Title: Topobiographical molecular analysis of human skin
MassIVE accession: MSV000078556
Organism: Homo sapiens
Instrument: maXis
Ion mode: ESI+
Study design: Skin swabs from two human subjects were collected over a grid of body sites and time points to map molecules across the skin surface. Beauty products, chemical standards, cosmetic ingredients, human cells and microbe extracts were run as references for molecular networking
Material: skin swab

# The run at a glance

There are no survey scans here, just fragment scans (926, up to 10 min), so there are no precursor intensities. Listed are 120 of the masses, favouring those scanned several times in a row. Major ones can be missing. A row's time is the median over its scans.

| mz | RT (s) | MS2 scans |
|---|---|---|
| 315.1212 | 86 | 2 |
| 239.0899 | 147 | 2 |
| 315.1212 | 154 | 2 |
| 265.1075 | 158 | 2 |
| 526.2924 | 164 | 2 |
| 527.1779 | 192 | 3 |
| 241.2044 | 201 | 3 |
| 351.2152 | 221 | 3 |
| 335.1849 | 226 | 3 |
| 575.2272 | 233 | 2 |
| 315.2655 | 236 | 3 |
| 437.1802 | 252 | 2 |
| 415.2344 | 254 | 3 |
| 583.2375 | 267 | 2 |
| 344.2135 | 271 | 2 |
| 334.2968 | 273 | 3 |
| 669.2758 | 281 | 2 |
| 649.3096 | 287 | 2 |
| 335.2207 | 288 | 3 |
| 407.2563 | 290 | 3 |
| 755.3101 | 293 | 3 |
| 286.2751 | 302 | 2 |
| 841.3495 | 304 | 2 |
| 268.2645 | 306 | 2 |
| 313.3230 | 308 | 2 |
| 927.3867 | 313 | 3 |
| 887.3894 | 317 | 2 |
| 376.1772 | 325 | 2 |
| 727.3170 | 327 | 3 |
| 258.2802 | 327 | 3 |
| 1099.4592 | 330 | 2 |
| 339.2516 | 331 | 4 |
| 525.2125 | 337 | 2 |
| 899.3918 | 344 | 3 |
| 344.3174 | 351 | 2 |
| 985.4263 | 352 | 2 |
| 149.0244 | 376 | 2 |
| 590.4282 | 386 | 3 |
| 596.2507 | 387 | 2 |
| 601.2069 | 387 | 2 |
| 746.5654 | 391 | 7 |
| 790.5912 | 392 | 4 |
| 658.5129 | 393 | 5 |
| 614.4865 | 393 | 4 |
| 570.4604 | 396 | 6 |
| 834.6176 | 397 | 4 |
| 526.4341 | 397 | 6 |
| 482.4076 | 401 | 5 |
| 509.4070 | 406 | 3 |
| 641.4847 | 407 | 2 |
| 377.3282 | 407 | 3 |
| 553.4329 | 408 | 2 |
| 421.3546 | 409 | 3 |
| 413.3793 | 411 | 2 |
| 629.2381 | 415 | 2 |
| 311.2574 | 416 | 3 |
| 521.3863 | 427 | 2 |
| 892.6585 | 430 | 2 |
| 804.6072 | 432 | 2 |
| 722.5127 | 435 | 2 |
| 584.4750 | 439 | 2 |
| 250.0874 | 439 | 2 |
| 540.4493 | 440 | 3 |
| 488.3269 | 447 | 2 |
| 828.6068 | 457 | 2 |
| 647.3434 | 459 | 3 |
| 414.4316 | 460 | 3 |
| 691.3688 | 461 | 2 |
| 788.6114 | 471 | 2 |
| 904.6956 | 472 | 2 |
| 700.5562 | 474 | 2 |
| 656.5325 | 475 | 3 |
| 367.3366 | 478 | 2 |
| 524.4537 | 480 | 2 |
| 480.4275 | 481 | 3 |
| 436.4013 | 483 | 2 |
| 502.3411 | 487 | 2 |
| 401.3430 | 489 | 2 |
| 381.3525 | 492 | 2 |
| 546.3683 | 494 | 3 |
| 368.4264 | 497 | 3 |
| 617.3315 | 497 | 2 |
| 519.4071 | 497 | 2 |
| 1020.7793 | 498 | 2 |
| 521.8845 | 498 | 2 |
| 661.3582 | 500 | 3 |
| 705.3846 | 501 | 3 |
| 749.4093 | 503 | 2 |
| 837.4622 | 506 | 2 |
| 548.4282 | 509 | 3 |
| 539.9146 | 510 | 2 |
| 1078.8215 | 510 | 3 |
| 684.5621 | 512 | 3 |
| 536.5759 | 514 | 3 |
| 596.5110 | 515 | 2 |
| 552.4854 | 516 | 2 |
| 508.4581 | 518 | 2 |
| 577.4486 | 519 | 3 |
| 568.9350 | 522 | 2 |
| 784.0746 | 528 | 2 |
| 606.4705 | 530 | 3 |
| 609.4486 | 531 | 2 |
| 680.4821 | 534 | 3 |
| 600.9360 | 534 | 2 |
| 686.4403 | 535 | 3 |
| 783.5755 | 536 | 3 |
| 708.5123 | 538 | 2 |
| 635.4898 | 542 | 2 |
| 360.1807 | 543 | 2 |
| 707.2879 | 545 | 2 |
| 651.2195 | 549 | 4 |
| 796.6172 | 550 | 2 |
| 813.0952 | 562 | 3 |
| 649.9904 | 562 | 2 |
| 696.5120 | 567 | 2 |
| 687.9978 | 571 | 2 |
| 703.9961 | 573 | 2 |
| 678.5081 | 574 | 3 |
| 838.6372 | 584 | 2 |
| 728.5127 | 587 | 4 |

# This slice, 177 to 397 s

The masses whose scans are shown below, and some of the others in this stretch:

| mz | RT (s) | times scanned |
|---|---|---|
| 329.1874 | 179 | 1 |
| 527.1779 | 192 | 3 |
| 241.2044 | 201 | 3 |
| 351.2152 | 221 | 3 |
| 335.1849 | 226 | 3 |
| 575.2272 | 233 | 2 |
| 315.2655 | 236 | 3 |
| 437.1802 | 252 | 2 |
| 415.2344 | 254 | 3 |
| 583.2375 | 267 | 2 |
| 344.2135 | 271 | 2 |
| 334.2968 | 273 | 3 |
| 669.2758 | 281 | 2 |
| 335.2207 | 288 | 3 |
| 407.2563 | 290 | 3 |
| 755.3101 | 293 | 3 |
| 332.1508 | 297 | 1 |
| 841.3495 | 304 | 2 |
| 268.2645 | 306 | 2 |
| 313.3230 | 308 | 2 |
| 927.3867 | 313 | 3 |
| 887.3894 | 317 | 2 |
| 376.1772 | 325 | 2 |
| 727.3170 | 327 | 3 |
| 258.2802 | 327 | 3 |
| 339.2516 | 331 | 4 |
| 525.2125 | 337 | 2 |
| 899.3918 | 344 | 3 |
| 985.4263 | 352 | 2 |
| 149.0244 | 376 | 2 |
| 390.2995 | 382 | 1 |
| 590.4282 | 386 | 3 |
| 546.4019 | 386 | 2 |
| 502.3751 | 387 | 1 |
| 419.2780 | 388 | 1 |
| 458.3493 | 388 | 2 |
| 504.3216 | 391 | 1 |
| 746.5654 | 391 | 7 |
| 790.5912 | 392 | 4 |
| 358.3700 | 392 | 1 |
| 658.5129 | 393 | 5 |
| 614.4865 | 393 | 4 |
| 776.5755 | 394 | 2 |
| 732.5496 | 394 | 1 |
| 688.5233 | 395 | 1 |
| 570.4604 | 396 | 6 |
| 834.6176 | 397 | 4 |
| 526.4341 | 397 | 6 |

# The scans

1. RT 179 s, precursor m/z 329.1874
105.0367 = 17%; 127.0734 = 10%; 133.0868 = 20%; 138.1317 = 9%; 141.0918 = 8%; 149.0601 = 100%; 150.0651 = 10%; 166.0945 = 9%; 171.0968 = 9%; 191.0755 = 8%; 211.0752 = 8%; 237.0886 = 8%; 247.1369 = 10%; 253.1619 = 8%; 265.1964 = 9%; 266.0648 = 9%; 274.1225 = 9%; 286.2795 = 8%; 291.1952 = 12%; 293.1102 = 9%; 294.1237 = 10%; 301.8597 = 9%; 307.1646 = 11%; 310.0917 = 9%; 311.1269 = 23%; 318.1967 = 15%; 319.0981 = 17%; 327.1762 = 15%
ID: Tentative composition C19H25N2O3+. Confidence 0.65.
Assigned peaks: m/z 127.0734 C7H11O2+; m/z 141.0918 C8H13O2+; m/z 149.0601 C9H9O2+; m/z 211.0752 C14H11O2+; m/z 237.0886 C16H13O2+

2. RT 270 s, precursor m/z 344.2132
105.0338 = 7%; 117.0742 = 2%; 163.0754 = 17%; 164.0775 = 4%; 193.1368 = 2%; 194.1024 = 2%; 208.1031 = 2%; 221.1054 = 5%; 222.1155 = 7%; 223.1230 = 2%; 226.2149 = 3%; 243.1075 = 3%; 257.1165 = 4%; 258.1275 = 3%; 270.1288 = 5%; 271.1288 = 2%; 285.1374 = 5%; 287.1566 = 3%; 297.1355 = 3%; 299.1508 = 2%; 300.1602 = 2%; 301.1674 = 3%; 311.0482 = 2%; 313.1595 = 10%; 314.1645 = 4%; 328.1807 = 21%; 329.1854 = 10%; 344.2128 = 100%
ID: Tentatively Methyl violet 2B free base, CN(C)c1ccc(C(=C2C=CC(=N)C=C2)c2ccc(N(C)C)cc2)cc1 (C23H25N3, [M+H]+). Confidence 0.69.
Assigned peaks: m/z 221.1054 C15H13N2+; m/z 223.1230 C15H15N2+; m/z 258.1275 C19H16N+ loss of C4H10N2; m/z 270.1288 C20H16N+ loss of C3H10N2; m/z 285.1374 C20H17N2+ loss of C3H9N; m/z 299.1508 C21H19N2+ loss of C2H7N; m/z 301.1674 C21H21N2+ loss of C2H5N; m/z 328.1807 C22H22N3+ loss of CH4; m/z 344.2128 C23H26N3+ (precursor)
Candidates for C23H25N3 [M+H]+, with the chance of each: Methyl violet 2B free base, CN(C)c1ccc(C(=C2C=CC(=N)C=C2)c2ccc(N(C)C)cc2)cc1 0.69; something else 0.31

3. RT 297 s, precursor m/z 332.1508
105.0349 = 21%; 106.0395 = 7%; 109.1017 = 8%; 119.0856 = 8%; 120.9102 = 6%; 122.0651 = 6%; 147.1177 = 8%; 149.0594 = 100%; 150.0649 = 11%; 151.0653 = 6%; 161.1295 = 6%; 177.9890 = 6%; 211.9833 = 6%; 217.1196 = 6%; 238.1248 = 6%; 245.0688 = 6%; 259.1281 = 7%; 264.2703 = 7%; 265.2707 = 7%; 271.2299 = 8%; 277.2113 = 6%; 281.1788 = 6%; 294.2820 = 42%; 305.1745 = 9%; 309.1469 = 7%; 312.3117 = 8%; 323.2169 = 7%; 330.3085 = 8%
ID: Tentative composition C18H22NO5+. Confidence 0.54.
Assigned peaks: m/z 109.1017 C8H13+; m/z 119.0856 C9H11+; m/z 147.1177 C11H15+; m/z 149.0594 C9H9O2+; m/z 217.1196 C14H17O2+

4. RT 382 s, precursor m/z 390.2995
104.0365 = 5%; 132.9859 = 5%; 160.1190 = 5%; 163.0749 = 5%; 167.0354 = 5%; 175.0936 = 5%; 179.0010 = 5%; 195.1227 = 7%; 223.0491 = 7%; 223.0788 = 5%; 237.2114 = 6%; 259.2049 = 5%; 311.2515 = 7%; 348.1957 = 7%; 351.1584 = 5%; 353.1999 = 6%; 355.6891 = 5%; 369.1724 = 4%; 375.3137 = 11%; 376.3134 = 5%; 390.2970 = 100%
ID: Tentative composition C22H41NNaO3+. Another ion of the same compound would help confirm this.

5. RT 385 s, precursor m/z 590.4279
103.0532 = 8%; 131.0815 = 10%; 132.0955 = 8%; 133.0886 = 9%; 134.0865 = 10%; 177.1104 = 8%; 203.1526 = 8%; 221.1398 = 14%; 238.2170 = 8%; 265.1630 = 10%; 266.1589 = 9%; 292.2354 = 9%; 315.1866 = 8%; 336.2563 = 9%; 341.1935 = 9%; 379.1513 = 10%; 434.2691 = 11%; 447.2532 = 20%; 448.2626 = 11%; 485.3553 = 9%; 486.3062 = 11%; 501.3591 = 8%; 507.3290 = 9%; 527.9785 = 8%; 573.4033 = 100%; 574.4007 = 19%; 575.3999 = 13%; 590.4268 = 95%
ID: C31H60NO9+; most likely C31H56O9 as [M+NH4]+. No structure assigned. A better scan would help confirm this. Confidence 0.90.
Assigned peaks: m/z 103.0532 C8H7+; m/z 238.2170 C15H28NO+; m/z 265.1630 C12H25O6+; m/z 266.1589 C11H24NO6+; m/z 434.2691 C21H40NO8+; m/z 447.2532 C22H39O9+; m/z 501.3591 C31H49O5+; m/z 573.4033 C31H57O9+ loss of NH3; m/z 590.4268 C31H60NO9+ (precursor)
Candidates for C31H56O9 [M+NH4]+, with the chance of each: CCCCCCCCCc1ccc(OCCOCCOCCOCCOCCOCCOCCOCCO)cc1 0.42; CCCCCCC(C)(C)c1ccc(OCCOCCOCCOCCOCCOCCOCCOCCO)cc1 0.03; something else 0.55

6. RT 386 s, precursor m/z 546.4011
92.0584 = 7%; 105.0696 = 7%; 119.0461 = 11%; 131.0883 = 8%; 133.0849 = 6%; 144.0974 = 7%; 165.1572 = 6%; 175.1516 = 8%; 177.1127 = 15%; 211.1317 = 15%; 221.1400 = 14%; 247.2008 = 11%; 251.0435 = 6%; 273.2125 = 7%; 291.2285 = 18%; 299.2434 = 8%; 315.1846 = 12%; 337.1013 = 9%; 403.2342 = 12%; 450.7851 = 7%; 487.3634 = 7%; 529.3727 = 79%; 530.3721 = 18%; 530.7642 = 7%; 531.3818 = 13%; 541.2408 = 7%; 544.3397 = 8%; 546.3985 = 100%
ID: C29H56NO8+; most likely C29H52O8 as [M+NH4]+. No structure assigned. A better scan would help confirm this. Confidence 0.80.
Assigned peaks: m/z 105.0696 C8H9+; m/z 211.1317 C12H19O3+; m/z 291.2285 C19H31O2+; m/z 403.2342 C20H35O8+; m/z 487.3634 C27H51O7+ loss of C2H5NO; m/z 529.3727 C29H53O8+ loss of NH3; m/z 546.3985 C29H56NO8+ (precursor)
Candidates for C29H52O8 [M+NH4]+, with the chance of each: CCCCCCC(C)(C)c1ccc(OCCOCCOCCOCCOCCOCCOCCO)cc1 0.06; CCCCCCCCCc1ccc(OCCOCCOCCOCCOCCOCCOCCO)cc1 0.04; something else 0.90

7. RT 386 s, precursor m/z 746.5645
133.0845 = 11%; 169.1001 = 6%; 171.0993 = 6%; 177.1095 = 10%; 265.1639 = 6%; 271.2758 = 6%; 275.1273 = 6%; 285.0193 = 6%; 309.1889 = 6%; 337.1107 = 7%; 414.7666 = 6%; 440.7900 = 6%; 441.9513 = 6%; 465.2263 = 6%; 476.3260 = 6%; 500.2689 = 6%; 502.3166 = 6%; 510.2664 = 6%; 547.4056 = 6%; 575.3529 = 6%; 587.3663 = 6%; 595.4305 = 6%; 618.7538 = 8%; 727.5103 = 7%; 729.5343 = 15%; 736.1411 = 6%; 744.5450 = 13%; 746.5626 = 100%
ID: Tentative composition C37H80NO13+. A better scan would help confirm this.

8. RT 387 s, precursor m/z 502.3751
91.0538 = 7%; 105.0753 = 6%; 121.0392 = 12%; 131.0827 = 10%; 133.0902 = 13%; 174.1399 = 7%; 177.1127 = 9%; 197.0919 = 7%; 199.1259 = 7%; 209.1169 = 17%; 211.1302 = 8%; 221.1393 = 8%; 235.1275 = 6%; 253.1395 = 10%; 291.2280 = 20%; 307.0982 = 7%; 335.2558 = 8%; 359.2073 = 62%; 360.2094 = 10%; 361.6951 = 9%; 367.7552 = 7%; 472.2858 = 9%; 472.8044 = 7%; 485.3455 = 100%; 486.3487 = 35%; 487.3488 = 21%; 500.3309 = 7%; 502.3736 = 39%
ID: C27H52NO7+; most likely C27H48O7 as [M+NH4]+. No structure assigned. A better scan would help confirm this. Confidence 0.84.
Assigned peaks: m/z 91.0538 C7H7+; m/z 209.1169 C12H17O3+; m/z 211.1302 C12H19O3+; m/z 253.1395 C14H21O4+; m/z 359.2073 C18H31O7+; m/z 485.3455 C27H49O7+ loss of NH3; m/z 502.3736 C27H52NO7+ (precursor)
Candidates for C27H48O7 [M+NH4]+, with the chance of each: CCCCCCC(C)(C)c1ccc(OCCOCCOCCOCCOCCOCCO)cc1 0.13; CCCCCCCCCc1ccc(OCCOCCOCCOCCOCCOCCO)cc1 0.03; something else 0.84

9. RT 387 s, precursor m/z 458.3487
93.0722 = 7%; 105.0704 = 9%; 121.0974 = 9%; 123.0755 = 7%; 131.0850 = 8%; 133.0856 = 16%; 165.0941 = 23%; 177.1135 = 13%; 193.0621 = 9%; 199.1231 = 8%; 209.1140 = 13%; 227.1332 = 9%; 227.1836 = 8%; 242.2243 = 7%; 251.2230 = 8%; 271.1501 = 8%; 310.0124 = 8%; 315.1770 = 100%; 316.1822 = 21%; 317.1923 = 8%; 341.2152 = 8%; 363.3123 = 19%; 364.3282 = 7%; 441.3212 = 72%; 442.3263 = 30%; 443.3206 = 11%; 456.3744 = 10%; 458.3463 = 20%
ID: C25H48NO6+; most likely C25H44O6 as [M+NH4]+. No structure assigned. A better scan would help confirm this. Confidence 0.89.
Assigned peaks: m/z 105.0704 C8H9+; m/z 131.0850 C10H11+; m/z 209.1140 C12H17O3+; m/z 271.1501 C14H23O5+; m/z 315.1770 C16H27O6+; m/z 317.1923 C16H29O6+; m/z 441.3212 C25H45O6+ loss of NH3; m/z 458.3463 C25H48NO6+ (precursor)
Candidates for C25H44O6 [M+NH4]+, with the chance of each: CCCCCCC(C)(C)c1ccc(OCCOCCOCCOCCOCCO)cc1 0.34; CCCCCCCCCc1ccc(OCCOCCOCCOCCOCCO)cc1 0.04; CCCCCC(C)(CC)c1ccc(OCCOCCOCCOCCOCCO)cc1 0.03; something else 0.59

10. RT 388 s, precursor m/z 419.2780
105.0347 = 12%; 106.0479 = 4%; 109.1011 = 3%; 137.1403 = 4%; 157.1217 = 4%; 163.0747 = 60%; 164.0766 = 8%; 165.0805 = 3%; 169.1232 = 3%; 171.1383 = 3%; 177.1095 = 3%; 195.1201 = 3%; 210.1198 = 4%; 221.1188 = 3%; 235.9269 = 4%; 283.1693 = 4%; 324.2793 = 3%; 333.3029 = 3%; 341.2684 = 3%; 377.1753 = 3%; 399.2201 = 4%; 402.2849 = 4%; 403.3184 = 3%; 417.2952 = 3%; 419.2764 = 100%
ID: C23H40NaO5+; most likely C23H40O5 as [M+Na]+. No structure assigned. Another ion of the same compound would help confirm this. Confidence 0.86.
Assigned peaks: m/z 105.0347 C7H5O+; m/z 109.1011 C8H13+; m/z 157.1217 C9H17O2+; m/z 163.0747 C10H11O2+; m/z 169.1232 C10H17O2+; m/z 171.1383 C10H19O2+; m/z 195.1201 C8H19O5+; m/z 419.2764 C23H40NaO5+ (precursor)

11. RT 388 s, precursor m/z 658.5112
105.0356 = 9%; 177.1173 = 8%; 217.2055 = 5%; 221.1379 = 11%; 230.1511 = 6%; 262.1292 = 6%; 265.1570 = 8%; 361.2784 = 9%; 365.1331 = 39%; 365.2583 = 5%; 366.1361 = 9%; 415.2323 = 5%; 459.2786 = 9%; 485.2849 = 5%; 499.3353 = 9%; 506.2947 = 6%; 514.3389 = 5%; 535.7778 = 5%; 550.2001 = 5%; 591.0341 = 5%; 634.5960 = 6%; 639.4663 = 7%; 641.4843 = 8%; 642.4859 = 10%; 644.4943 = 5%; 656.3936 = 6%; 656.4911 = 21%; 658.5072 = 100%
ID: Composition C33H72NO11+; not identified further. A better scan would help confirm this.

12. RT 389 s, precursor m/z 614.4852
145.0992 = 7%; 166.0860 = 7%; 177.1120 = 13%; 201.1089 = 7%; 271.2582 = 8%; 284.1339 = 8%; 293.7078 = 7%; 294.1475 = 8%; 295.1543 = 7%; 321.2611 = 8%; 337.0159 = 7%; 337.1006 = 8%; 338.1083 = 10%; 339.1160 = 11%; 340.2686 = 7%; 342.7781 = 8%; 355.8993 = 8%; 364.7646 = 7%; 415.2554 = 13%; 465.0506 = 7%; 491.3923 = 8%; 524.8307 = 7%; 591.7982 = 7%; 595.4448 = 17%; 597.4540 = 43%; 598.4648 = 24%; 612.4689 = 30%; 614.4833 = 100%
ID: Composition C31H68NO10+; not identified further. A better scan would help confirm this.

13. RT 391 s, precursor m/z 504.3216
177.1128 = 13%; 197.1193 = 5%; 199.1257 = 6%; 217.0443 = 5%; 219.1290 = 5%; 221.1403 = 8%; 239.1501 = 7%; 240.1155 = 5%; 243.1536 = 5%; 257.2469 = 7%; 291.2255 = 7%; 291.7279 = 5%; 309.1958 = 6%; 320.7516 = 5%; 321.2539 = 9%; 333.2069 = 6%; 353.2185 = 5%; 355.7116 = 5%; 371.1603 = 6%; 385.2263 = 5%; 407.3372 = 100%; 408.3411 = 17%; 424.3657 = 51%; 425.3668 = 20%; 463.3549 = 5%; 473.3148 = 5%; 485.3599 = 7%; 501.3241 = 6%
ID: Tentatively C12-alkyl-5-ethoxy-sulfate, CCCCCCCCCCCCOCCOCCOCCOCCOCCOS(=O)(=O)O or a related isomer (C22H46O9S, [M+NH4]+). A better scan would help confirm this. Confidence 0.55.
Assigned peaks: m/z 177.1128 C8H17O4+; m/z 257.2469 C16H33O2+; m/z 353.2185 C16H33O8+; m/z 407.3372 C22H47O6+ loss of H3NO3S

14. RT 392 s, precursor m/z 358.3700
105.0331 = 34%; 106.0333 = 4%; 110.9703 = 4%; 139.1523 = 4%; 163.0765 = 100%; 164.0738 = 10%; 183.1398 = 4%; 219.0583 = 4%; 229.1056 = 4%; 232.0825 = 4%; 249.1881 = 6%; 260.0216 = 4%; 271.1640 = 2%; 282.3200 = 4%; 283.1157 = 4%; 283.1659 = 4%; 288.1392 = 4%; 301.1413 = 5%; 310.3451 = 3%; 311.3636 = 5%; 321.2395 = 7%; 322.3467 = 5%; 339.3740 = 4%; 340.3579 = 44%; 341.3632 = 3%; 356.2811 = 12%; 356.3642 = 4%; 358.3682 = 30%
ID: Composition C22H48NO2+; not identified further. A better scan would help confirm this.

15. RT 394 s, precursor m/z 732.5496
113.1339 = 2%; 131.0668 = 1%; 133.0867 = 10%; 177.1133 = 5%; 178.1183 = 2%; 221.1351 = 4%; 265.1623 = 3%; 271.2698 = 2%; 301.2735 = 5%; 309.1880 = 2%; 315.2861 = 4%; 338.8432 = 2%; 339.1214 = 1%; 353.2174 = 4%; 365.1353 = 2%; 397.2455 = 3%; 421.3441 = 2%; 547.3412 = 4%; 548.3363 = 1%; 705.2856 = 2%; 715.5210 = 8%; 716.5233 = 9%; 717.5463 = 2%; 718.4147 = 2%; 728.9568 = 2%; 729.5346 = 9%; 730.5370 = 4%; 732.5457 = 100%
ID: Tentative composition C36H78NO13+.

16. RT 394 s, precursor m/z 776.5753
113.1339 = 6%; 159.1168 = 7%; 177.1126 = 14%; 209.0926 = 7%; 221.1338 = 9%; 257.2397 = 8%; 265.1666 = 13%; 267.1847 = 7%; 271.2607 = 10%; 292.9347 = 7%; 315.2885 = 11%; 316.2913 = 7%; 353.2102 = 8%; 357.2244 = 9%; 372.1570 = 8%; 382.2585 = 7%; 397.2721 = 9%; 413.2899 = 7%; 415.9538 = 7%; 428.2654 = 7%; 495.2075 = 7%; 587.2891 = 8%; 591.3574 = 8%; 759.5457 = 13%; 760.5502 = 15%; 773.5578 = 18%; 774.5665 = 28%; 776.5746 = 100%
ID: Tentative composition C38H82NO14+. Another ion of the same compound would help confirm this.

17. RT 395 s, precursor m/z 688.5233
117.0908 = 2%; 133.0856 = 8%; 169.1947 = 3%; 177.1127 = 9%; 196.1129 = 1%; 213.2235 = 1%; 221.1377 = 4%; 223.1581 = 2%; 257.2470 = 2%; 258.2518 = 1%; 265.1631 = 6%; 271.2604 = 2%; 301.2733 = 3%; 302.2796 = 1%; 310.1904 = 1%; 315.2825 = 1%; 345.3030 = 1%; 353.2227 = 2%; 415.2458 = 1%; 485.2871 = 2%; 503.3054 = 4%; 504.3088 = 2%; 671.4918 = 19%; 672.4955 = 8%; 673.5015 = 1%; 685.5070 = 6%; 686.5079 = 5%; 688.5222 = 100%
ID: C34H74NO12+; most likely C34H70O12 as [M+NH4]+. No structure assigned. Confidence 0.74. Likely class: Organooxygen compounds.
Assigned peaks: m/z 117.0908 C6H13O2+; m/z 133.0856 C6H13O3+; m/z 169.1947 C12H25+; m/z 177.1127 C8H17O4+; m/z 196.1129 C14H14N+; m/z 221.1377 C10H21O5+; m/z 257.2470 C16H33O2+; m/z 265.1631 C12H25O6+; m/z 271.2604 C17H35O2+; m/z 301.2733 C18H37O3+; m/z 503.3054 C22H47O12+; m/z 671.4918 C34H71O12+ loss of NH3; m/z 688.5222 C34H74NO12+ (precursor)
Candidates for C34H70O12 [M+NH4]+, with the chance of each: CCCCCCCCCCCCOCCOCCOCCOCCOCCOCCOCCOCCOCCOCCOCCO 0.38; CCCCCCCCCOCCOCCOCCOCCOCCOCCOCCOCCOCCOCCOCCOCCC 0.08; CCCCCCCOCCOCCOCCOCCOCCOCCOCCOCCOCCOCCOCCOCCCCC 0.05; CCCCCCOCCOCCOCCOCCOCCOCCOCCOCCOCCOCCOCCOCCCCCC 0.04; CCCCCCCCOCCOCCOCCOCCOCCOCCOCCOCCOCCOCCOCCOCCCC 0.03; something else 0.42

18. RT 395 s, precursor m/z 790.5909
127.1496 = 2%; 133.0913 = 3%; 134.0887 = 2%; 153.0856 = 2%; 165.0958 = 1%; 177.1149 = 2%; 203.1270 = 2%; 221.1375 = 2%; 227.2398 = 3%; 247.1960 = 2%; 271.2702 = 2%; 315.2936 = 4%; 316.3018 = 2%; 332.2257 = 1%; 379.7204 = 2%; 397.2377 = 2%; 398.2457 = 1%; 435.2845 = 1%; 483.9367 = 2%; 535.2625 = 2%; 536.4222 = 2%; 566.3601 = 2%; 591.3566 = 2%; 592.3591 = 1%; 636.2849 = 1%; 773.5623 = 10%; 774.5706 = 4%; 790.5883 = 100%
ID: Tentative composition C39H84NO14+. A better scan would help confirm this.

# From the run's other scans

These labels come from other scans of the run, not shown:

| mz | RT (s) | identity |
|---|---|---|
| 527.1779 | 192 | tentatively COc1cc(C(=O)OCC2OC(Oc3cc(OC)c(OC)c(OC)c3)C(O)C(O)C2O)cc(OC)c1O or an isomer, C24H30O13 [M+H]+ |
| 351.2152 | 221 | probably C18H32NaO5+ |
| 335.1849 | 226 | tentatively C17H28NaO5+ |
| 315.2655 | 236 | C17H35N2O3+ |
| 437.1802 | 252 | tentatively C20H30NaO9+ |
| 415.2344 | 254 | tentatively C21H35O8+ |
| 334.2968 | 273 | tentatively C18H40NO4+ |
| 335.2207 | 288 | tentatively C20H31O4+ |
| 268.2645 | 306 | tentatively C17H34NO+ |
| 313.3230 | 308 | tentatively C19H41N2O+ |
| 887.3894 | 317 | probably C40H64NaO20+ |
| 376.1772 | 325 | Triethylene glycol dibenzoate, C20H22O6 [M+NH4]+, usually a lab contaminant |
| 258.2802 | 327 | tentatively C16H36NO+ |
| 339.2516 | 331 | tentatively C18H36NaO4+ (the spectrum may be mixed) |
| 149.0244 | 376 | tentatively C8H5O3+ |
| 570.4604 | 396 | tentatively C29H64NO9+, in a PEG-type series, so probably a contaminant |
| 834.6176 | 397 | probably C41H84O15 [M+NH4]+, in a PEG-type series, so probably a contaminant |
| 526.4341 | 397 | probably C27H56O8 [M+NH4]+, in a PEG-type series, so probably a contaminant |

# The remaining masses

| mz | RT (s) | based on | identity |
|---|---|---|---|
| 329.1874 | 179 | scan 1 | tentatively C19H25N2O3+ |
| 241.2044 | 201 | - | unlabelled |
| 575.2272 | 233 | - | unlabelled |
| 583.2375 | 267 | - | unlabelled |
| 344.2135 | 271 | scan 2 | tentatively Methyl violet 2B free base, C23H25N3 [M+H]+, usually a lab contaminant |
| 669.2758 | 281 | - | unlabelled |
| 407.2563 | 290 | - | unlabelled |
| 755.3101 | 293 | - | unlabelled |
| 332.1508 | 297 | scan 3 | tentatively C18H22NO5+ |
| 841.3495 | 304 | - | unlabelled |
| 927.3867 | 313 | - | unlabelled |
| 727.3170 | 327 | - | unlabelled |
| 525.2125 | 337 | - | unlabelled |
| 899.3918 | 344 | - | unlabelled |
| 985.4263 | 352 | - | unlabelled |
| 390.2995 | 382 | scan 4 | tentatively C22H41NNaO3+ |
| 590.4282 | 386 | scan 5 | probably C31H56O9 [M+NH4]+, in a PEG-type series, so probably a contaminant |
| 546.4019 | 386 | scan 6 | probably C29H52O8 [M+NH4]+, in a PEG-type series, so probably a contaminant |
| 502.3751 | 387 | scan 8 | probably C27H48O7 [M+NH4]+, in a PEG-type series, so probably a contaminant |
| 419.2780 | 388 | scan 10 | probably C23H40O5 [M+Na]+ |
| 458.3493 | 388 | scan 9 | probably C25H44O6 [M+NH4]+, in a PEG-type series, so probably a contaminant |
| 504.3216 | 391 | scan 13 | tentatively C12-alkyl-5-ethoxy-sulfate or an isomer, C22H46O9S [M+NH4]+, usually a lab contaminant |
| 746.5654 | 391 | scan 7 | tentatively C37H80NO13+, in a PEG-type series, so probably a contaminant |
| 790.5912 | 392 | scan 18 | tentatively C39H84NO14+, in a PEG-type series, so probably a contaminant |
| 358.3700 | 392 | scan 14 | probably C22H48NO2+ |
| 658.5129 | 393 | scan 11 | probably C33H72NO11+, in a PEG-type series, so probably a contaminant |
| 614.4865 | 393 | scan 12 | probably C31H68NO10+, in a PEG-type series, so probably a contaminant |
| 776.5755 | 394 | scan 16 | tentatively C38H82NO14+ |
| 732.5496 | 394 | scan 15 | tentatively C36H78NO13+ |
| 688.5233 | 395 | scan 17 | probably C34H70O12 [M+NH4]+ |